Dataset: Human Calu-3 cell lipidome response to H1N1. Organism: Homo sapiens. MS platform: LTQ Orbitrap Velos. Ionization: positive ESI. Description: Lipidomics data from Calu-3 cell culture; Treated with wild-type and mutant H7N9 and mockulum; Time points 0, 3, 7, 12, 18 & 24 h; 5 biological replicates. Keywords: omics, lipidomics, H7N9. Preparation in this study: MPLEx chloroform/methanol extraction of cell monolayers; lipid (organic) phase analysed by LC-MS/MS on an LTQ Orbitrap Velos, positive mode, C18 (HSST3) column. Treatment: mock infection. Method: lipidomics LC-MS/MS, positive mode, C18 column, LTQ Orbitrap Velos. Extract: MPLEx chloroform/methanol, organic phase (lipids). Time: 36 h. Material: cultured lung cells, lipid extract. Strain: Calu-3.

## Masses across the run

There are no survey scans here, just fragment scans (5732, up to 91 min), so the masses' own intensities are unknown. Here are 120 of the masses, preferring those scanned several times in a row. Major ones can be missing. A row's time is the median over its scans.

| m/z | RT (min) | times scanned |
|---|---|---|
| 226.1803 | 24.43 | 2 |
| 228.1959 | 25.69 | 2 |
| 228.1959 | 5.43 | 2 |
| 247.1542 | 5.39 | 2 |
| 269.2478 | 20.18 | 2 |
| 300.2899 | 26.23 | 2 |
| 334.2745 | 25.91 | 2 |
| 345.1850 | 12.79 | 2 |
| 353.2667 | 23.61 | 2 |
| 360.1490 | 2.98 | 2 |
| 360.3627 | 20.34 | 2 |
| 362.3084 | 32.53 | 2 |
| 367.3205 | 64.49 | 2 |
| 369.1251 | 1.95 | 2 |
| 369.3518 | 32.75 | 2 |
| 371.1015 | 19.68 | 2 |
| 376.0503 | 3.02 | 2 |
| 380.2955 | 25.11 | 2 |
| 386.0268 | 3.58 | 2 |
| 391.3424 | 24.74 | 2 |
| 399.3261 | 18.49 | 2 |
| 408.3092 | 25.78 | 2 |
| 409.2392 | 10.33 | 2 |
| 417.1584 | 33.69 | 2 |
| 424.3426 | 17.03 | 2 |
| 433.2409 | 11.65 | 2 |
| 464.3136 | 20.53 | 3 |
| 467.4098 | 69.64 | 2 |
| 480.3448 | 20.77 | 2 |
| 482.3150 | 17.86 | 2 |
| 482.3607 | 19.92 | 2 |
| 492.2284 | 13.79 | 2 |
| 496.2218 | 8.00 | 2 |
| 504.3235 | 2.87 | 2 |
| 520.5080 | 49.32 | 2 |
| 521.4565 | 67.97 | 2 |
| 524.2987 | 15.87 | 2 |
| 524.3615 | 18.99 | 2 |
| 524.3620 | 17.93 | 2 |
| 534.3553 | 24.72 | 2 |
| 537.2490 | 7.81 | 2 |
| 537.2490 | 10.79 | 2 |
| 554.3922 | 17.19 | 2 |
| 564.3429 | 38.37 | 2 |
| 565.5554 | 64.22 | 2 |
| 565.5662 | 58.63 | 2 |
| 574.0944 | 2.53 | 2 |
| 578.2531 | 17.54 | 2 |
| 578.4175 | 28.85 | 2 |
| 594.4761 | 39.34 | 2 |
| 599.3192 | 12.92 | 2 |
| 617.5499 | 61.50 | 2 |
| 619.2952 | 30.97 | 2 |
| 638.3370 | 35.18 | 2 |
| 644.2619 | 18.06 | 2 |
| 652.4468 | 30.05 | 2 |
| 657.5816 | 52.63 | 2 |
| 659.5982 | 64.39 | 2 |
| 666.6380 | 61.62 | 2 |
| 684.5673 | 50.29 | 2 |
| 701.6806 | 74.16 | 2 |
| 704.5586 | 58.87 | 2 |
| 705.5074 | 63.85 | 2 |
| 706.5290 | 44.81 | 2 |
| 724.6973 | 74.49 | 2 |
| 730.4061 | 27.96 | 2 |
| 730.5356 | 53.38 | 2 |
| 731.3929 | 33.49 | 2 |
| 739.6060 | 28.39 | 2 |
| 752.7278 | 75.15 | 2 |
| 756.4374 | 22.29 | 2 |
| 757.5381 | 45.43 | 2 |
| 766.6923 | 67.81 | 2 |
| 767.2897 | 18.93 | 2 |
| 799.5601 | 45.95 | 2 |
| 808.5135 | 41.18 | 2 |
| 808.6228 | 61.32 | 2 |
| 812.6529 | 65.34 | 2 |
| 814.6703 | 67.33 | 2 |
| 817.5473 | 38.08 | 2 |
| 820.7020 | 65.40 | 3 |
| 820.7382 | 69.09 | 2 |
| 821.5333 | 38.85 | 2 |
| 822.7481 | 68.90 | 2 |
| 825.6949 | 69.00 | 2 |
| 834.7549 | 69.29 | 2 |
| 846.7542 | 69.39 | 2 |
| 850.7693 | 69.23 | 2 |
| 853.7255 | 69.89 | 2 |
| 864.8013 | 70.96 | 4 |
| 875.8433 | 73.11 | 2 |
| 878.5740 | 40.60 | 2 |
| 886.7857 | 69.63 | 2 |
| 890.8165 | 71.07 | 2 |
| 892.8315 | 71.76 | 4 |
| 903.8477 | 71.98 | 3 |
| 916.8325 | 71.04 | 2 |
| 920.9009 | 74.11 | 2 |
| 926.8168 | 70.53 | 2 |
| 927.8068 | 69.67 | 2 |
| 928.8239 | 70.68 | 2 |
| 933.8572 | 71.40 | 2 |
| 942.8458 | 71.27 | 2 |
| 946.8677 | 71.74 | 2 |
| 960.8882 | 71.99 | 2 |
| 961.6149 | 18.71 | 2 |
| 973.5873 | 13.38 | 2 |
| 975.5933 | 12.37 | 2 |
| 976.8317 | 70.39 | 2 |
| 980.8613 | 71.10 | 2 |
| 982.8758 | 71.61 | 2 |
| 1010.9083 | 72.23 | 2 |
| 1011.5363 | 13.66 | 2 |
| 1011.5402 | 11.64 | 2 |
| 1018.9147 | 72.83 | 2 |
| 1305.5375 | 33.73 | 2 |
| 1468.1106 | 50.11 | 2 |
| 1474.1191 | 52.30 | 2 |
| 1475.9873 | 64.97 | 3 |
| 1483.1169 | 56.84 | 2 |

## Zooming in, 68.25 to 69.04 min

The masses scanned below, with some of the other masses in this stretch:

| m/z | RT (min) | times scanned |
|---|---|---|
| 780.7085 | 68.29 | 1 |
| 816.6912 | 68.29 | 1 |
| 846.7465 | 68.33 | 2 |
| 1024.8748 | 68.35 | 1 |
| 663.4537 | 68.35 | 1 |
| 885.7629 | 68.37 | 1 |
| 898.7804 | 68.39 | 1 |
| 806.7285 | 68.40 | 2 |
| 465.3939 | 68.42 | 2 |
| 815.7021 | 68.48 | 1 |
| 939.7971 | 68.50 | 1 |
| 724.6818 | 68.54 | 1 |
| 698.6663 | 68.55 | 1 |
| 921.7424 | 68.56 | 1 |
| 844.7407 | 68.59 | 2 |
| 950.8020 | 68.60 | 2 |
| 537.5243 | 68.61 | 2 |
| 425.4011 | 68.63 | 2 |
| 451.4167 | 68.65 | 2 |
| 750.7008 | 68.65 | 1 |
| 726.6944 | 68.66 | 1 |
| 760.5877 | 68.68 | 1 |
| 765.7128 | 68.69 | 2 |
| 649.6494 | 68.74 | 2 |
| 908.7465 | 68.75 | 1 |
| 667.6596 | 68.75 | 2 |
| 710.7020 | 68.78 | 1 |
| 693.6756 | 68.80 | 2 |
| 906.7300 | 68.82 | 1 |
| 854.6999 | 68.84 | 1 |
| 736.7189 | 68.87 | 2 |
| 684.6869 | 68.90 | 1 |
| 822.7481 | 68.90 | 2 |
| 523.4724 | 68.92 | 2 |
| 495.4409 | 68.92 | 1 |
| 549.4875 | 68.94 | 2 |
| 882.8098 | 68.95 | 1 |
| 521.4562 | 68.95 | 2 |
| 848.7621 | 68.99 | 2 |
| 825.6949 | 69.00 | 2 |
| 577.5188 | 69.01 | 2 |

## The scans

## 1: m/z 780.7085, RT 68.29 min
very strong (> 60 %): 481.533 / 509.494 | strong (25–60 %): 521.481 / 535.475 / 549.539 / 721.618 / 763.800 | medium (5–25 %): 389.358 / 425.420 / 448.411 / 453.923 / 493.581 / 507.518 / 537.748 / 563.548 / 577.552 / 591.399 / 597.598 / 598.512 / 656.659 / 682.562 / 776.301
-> Ion formula probably C48H94NO6+.

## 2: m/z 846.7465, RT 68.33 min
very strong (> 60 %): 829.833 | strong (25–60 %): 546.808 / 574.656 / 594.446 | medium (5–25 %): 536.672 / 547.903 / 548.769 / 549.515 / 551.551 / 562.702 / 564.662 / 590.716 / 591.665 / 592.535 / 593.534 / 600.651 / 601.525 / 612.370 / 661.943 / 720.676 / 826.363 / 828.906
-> Ion formula probably C53H98NO6+. What was isolated is the M+2 isotope of that ion.

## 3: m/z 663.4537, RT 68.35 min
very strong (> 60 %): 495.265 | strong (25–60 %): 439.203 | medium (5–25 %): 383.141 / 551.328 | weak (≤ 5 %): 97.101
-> Likely Tris(2,4-di-tert-butylphenyl)phosphate, CC(C)(C)c1ccc(OP(=O)(Oc2ccc(C(C)(C)C)cc2C(C)(C)C)Oc2ccc(C(C)(C)C)cc2C(C)(C)C)c(C(C)(C)C)c1 or a close isomer (C42H63O4P, [M+H]+). Estimated probability 0.83.
Peak assignments: m/z 551.328 C34H48O4P+; m/z 495.265 C30H40O4P+; m/z 439.203 C26H32O4P+; m/z 383.141 C22H24O4P+
Structure candidates for C42H63O4P [M+H]+, most likely first: Tris(2,4-di-tert-butylphenyl)phosphate, CC(C)(C)c1ccc(OP(=O)(Oc2ccc(C(C)(C)C)cc2C(C)(C)C)Oc2ccc(C(C)(C)C)cc2C(C)(C)C)c(C(C)(C)C)c1: 43%; tris(3,5-ditert-butylphenyl) phosphate, CC(C)(C)c1cc(OP(=O)(Oc2cc(C(C)(C)C)cc(C(C)(C)C)c2)Oc2cc(C(C)(C)C)cc(C(C)(C)C)c2)cc(C(C)(C)C)c1: 3%; none of these: 54%

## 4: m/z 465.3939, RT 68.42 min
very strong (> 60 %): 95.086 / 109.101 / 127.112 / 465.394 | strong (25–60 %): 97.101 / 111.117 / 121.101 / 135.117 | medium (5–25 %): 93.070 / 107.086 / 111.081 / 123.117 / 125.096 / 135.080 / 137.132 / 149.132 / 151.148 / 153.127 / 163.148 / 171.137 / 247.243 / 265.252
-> Ion formula C29H53O4+; adduct and structure open. Estimated probability 0.98.
Peak assignments: m/z 465.394 precursor; m/z 265.252 C18H33O+; m/z 247.243 C18H31+; m/z 163.148 C12H19+; m/z 153.127 C10H17O+; m/z 151.148 C11H19+; m/z 149.132 C11H17+; m/z 137.132 C10H17+; m/z 135.117 C10H15+; m/z 135.080 C9H11O+; m/z 127.112 C8H15O+; m/z 125.096 C8H13O+; m/z 123.117 C9H15+; m/z 121.101 C9H13+; m/z 111.117 C8H15+; m/z 111.081 C7H11O+; m/z 109.101 C8H13+; m/z 107.086 C8H11+; m/z 97.101 C7H13+; m/z 95.086 C7H11+; m/z 93.070 C7H9+

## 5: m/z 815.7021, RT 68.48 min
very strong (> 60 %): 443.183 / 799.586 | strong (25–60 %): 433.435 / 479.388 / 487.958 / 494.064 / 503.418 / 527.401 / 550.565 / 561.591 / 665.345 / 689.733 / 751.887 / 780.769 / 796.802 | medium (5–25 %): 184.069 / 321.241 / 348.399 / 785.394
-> Ion formula probably C47H96N2O6P+.

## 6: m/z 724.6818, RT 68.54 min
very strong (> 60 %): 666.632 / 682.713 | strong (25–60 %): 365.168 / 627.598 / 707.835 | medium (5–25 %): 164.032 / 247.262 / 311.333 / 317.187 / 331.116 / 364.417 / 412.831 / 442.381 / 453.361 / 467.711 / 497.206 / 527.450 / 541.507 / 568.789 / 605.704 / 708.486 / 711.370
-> Ion formula probably C45H90NO5+.

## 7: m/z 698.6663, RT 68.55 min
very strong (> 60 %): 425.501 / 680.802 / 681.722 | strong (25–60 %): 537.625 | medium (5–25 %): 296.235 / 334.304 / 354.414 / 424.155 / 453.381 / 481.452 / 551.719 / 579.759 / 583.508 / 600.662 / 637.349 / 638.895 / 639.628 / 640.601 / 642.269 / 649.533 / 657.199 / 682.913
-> Ion formula probably C43H88NO5+.

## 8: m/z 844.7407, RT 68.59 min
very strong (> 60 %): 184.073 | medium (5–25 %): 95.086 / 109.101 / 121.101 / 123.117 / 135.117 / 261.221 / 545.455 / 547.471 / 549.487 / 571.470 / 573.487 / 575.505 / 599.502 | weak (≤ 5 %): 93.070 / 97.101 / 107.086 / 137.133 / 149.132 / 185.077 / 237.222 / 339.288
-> Lipid: TG 50:4 (C53H94O6, [M+NH4]+).
Peak assignments: m/z 599.502 C39H67O4+; m/z 575.505 C37H67O4+; m/z 573.487 C37H65O4+; m/z 571.470 C37H63O4+; m/z 549.487 C35H65O4+; m/z 547.471 C35H63O4+; m/z 545.455 C35H61O4+; m/z 339.288 C21H39O3+; m/z 261.221 C18H29O+; m/z 237.222 C16H29O+; m/z 149.132 C11H17+; m/z 135.117 C10H15+; m/z 123.117 C9H15+; m/z 121.101 C9H13+; m/z 109.101 C8H13+; m/z 107.086 C8H11+; m/z 97.101 C7H13+; m/z 95.086 C7H11+; m/z 93.070 C7H9+

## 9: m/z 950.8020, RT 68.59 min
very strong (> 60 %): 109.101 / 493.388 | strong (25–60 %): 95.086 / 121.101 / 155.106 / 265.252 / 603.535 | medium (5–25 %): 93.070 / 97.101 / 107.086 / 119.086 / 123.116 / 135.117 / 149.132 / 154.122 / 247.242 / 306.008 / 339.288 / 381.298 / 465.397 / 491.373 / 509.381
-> Ion formula probably C57H108NO9+.
Peak assignments: m/z 603.535 C39H71O4+; m/z 493.388 C30H53O5+; m/z 491.373 C30H51O5+; m/z 465.397 C32H51NO+•; m/z 339.288 C21H39O3+; m/z 265.252 C18H33O+; m/z 247.242 C18H31+; m/z 155.106 C9H15O2+; m/z 154.122 C9H16NO+; m/z 149.132 C11H17+; m/z 135.117 C10H15+; m/z 123.116 C9H15+; m/z 121.101 C9H13+; m/z 119.086 C9H11+; m/z 109.101 C8H13+; m/z 107.086 C8H11+; m/z 97.101 C7H13+; m/z 95.086 C7H11+; m/z 93.070 C7H9+

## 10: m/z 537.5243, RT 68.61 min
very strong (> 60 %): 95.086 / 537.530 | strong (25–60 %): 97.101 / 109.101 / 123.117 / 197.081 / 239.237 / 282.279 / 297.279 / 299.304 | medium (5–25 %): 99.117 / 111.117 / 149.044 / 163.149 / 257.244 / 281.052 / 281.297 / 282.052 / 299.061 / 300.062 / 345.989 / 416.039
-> Fragments with one fitting formula: 123.117 C9H15+, 111.117 C8H15+, 109.101 C8H13+, 99.117 C7H15+, 97.101 C7H13+, 95.086 C7H11+.

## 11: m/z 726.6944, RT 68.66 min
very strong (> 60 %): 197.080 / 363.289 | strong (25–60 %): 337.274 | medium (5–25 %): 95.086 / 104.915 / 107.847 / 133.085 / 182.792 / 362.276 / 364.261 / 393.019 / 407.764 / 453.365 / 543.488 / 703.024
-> Fragments with one fitting formula: 95.086 C7H11+. Tentative formulas, best first: C45H92NO5+, score 0.45.

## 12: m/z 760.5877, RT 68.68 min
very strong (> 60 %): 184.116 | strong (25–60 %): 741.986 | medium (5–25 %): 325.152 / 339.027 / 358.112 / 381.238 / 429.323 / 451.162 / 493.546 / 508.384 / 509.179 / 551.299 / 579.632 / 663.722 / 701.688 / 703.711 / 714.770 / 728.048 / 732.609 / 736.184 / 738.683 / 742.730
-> Ion formula probably C42H83NO8P+. This scan alone may not settle the call.

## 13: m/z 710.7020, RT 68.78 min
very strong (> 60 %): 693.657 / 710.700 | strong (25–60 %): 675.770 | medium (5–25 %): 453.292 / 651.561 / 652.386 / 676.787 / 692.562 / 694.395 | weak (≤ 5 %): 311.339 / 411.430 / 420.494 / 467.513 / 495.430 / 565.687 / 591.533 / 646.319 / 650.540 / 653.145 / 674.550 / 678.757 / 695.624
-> Ion formula probably C45H92NO4+. This scan alone may not settle the call.

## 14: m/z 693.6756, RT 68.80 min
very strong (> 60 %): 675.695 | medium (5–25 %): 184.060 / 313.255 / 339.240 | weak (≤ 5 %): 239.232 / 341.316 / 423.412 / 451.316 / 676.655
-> Ion formula probably C45H89O4+. This scan alone may not settle the call. Some main peaks are unassigned, so the spectrum may be mixed.

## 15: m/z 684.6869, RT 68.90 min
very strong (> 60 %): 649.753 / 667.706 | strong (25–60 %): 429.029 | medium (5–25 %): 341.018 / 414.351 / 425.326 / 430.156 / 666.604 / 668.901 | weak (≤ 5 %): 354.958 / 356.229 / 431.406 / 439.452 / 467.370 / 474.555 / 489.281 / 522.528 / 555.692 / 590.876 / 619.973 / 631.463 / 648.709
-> Reads as siloxane background ion. This scan alone may not settle the call. Estimated probability 0.93.

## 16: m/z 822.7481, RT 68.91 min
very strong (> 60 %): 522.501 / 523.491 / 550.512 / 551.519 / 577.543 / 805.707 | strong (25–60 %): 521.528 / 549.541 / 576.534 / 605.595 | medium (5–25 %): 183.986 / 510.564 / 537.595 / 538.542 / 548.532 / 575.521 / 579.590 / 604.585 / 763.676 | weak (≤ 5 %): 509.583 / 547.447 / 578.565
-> Ion formula probably C51H98NO6+. What was isolated is the M+2 isotope of that ion.

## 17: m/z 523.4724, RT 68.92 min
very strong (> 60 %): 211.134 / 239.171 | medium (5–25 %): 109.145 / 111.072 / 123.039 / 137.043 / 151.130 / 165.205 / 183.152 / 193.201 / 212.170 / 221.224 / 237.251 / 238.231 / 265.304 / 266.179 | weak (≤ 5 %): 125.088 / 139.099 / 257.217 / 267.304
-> Ion formula C33H63O4+; adduct and structure open. This scan alone may not settle the call.

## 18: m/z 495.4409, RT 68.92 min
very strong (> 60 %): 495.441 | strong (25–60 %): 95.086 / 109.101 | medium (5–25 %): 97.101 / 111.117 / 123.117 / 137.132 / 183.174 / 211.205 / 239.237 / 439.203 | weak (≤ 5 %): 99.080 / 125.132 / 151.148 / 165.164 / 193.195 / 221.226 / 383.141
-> Ion formula C31H59O4+; adduct and structure open. Estimated probability 0.98. Class: Glycerolipids.
Peak assignments: m/z 495.441 precursor; m/z 239.237 C16H31O+; m/z 211.205 C14H27O+; m/z 193.195 C14H25+; m/z 183.174 C12H23O+; m/z 165.164 C12H21+; m/z 151.148 C11H19+; m/z 137.132 C10H17+; m/z 123.117 C9H15+; m/z 111.117 C8H15+; m/z 109.101 C8H13+; m/z 97.101 C7H13+; m/z 95.086 C7H11+

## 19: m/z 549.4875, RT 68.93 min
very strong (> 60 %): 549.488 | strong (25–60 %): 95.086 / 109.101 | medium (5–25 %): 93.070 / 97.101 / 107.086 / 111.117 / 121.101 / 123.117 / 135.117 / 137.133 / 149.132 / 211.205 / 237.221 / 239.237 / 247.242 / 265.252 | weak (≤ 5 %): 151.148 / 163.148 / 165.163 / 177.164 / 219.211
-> Ion formula C35H65O4+; adduct and structure open. Estimated probability 0.99. Class: Glycerolipids.
Peak assignments: m/z 549.488 precursor; m/z 265.252 C18H33O+; m/z 247.242 C18H31+; m/z 239.237 C16H31O+; m/z 237.221 C16H29O+; m/z 219.211 C16H27+; m/z 211.205 C14H27O+; m/z 177.164 C13H21+; m/z 165.163 C12H21+; m/z 163.148 C12H19+; m/z 151.148 C11H19+; m/z 149.132 C11H17+; m/z 137.133 C10H17+; m/z 135.117 C10H15+; m/z 123.117 C9H15+; m/z 121.101 C9H13+; m/z 111.117 C8H15+; m/z 109.101 C8H13+; m/z 107.086 C8H11+; m/z 97.101 C7H13+; m/z 95.086 C7H11+; m/z 93.070 C7H9+

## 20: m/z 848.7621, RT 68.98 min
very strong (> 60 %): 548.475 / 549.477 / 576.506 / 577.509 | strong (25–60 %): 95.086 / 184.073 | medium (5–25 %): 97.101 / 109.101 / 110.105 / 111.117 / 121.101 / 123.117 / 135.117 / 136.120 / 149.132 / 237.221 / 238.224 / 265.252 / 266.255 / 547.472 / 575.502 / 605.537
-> Fragments with one fitting formula: 149.132 C11H17+, 135.117 C10H15+, 123.117 C9H15+, 121.101 C9H13+, 111.117 C8H15+, 109.101 C8H13+, 97.101 C7H13+, 95.086 C7H11+.

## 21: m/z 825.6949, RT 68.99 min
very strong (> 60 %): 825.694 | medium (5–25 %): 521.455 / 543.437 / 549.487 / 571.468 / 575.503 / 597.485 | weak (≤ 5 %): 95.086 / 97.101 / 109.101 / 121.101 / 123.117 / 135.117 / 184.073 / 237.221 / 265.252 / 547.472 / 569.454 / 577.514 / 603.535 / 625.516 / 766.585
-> Fragments with one fitting formula: 135.117 C10H15+, 123.117 C9H15+, 121.101 C9H13+, 109.101 C8H13+, 97.101 C7H13+, 95.086 C7H11+.

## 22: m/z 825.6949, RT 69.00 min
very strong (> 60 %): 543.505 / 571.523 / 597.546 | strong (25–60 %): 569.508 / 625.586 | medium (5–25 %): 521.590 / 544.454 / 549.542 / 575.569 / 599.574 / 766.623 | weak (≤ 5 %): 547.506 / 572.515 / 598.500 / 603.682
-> Ion formula C51H94NaO6+; adduct and structure open. This scan alone may not settle the call.

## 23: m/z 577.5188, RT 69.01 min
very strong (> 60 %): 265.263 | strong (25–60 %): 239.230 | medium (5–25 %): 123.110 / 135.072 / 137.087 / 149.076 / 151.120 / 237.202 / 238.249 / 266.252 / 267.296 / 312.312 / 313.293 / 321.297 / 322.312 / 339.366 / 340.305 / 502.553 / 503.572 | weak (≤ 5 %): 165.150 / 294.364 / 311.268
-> Ion formula C37H69O4+; adduct and structure open. This scan alone may not settle the call.

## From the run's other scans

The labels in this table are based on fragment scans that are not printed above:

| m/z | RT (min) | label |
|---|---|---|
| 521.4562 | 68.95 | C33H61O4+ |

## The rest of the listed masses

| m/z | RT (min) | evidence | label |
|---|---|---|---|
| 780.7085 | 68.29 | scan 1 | tentatively C48H94NO6+ |
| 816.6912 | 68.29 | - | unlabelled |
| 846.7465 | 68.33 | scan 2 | perhaps an isotope peak of C53H98NO6+ |
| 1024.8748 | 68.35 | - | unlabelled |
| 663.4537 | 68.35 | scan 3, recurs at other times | likely Tris(2,4-di-tert-butylphenyl)phosphate or an isomer, C42H63O4P [M+H]+, usually a lab contaminant (perhaps background, or a peak's tail) |
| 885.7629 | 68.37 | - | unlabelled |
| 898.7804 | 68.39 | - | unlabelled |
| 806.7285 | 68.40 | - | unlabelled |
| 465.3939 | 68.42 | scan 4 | C29H53O4+ |
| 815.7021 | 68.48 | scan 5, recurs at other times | tentatively C47H96N2O6P+ (perhaps background, or a peak's tail) |
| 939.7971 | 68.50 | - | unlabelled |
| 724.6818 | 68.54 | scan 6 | tentatively C45H90NO5+ |
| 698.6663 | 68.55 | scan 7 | tentatively C43H88NO5+ |
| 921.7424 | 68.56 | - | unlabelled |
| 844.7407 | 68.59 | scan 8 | TG 50:4, C53H94O6 [M+NH4]+ |
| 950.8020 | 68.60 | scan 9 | tentatively C57H108NO9+ |
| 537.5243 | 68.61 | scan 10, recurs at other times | unlabelled (perhaps background, or a peak's tail) |
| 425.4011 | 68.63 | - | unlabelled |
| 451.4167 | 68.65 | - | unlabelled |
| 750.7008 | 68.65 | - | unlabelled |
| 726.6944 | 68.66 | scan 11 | unlabelled |
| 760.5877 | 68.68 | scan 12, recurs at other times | tentatively C42H83NO8P+ (perhaps background, or a peak's tail) |
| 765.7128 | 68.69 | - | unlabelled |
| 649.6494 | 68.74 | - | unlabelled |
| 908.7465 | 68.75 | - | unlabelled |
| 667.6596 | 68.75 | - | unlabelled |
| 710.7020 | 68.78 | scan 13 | tentatively C45H92NO4+ |
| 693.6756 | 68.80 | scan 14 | tentatively C45H89O4+ (the spectrum may be mixed) |
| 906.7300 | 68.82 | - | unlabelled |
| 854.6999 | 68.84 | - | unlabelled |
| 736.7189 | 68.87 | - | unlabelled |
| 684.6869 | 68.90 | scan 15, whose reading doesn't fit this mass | unlabelled |
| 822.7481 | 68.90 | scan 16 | perhaps an isotope peak of C51H98NO6+ |
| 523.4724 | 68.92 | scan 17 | probably C33H63O4+ |
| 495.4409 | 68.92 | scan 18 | C31H59O4+ |
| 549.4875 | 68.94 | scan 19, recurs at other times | C35H65O4+ (perhaps background, or a peak's tail) |
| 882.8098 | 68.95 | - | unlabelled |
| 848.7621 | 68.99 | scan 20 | unlabelled |
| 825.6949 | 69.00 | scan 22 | probably C51H94NaO6+ |
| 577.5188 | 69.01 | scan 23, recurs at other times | probably C37H69O4+ (perhaps background, or a peak's tail) |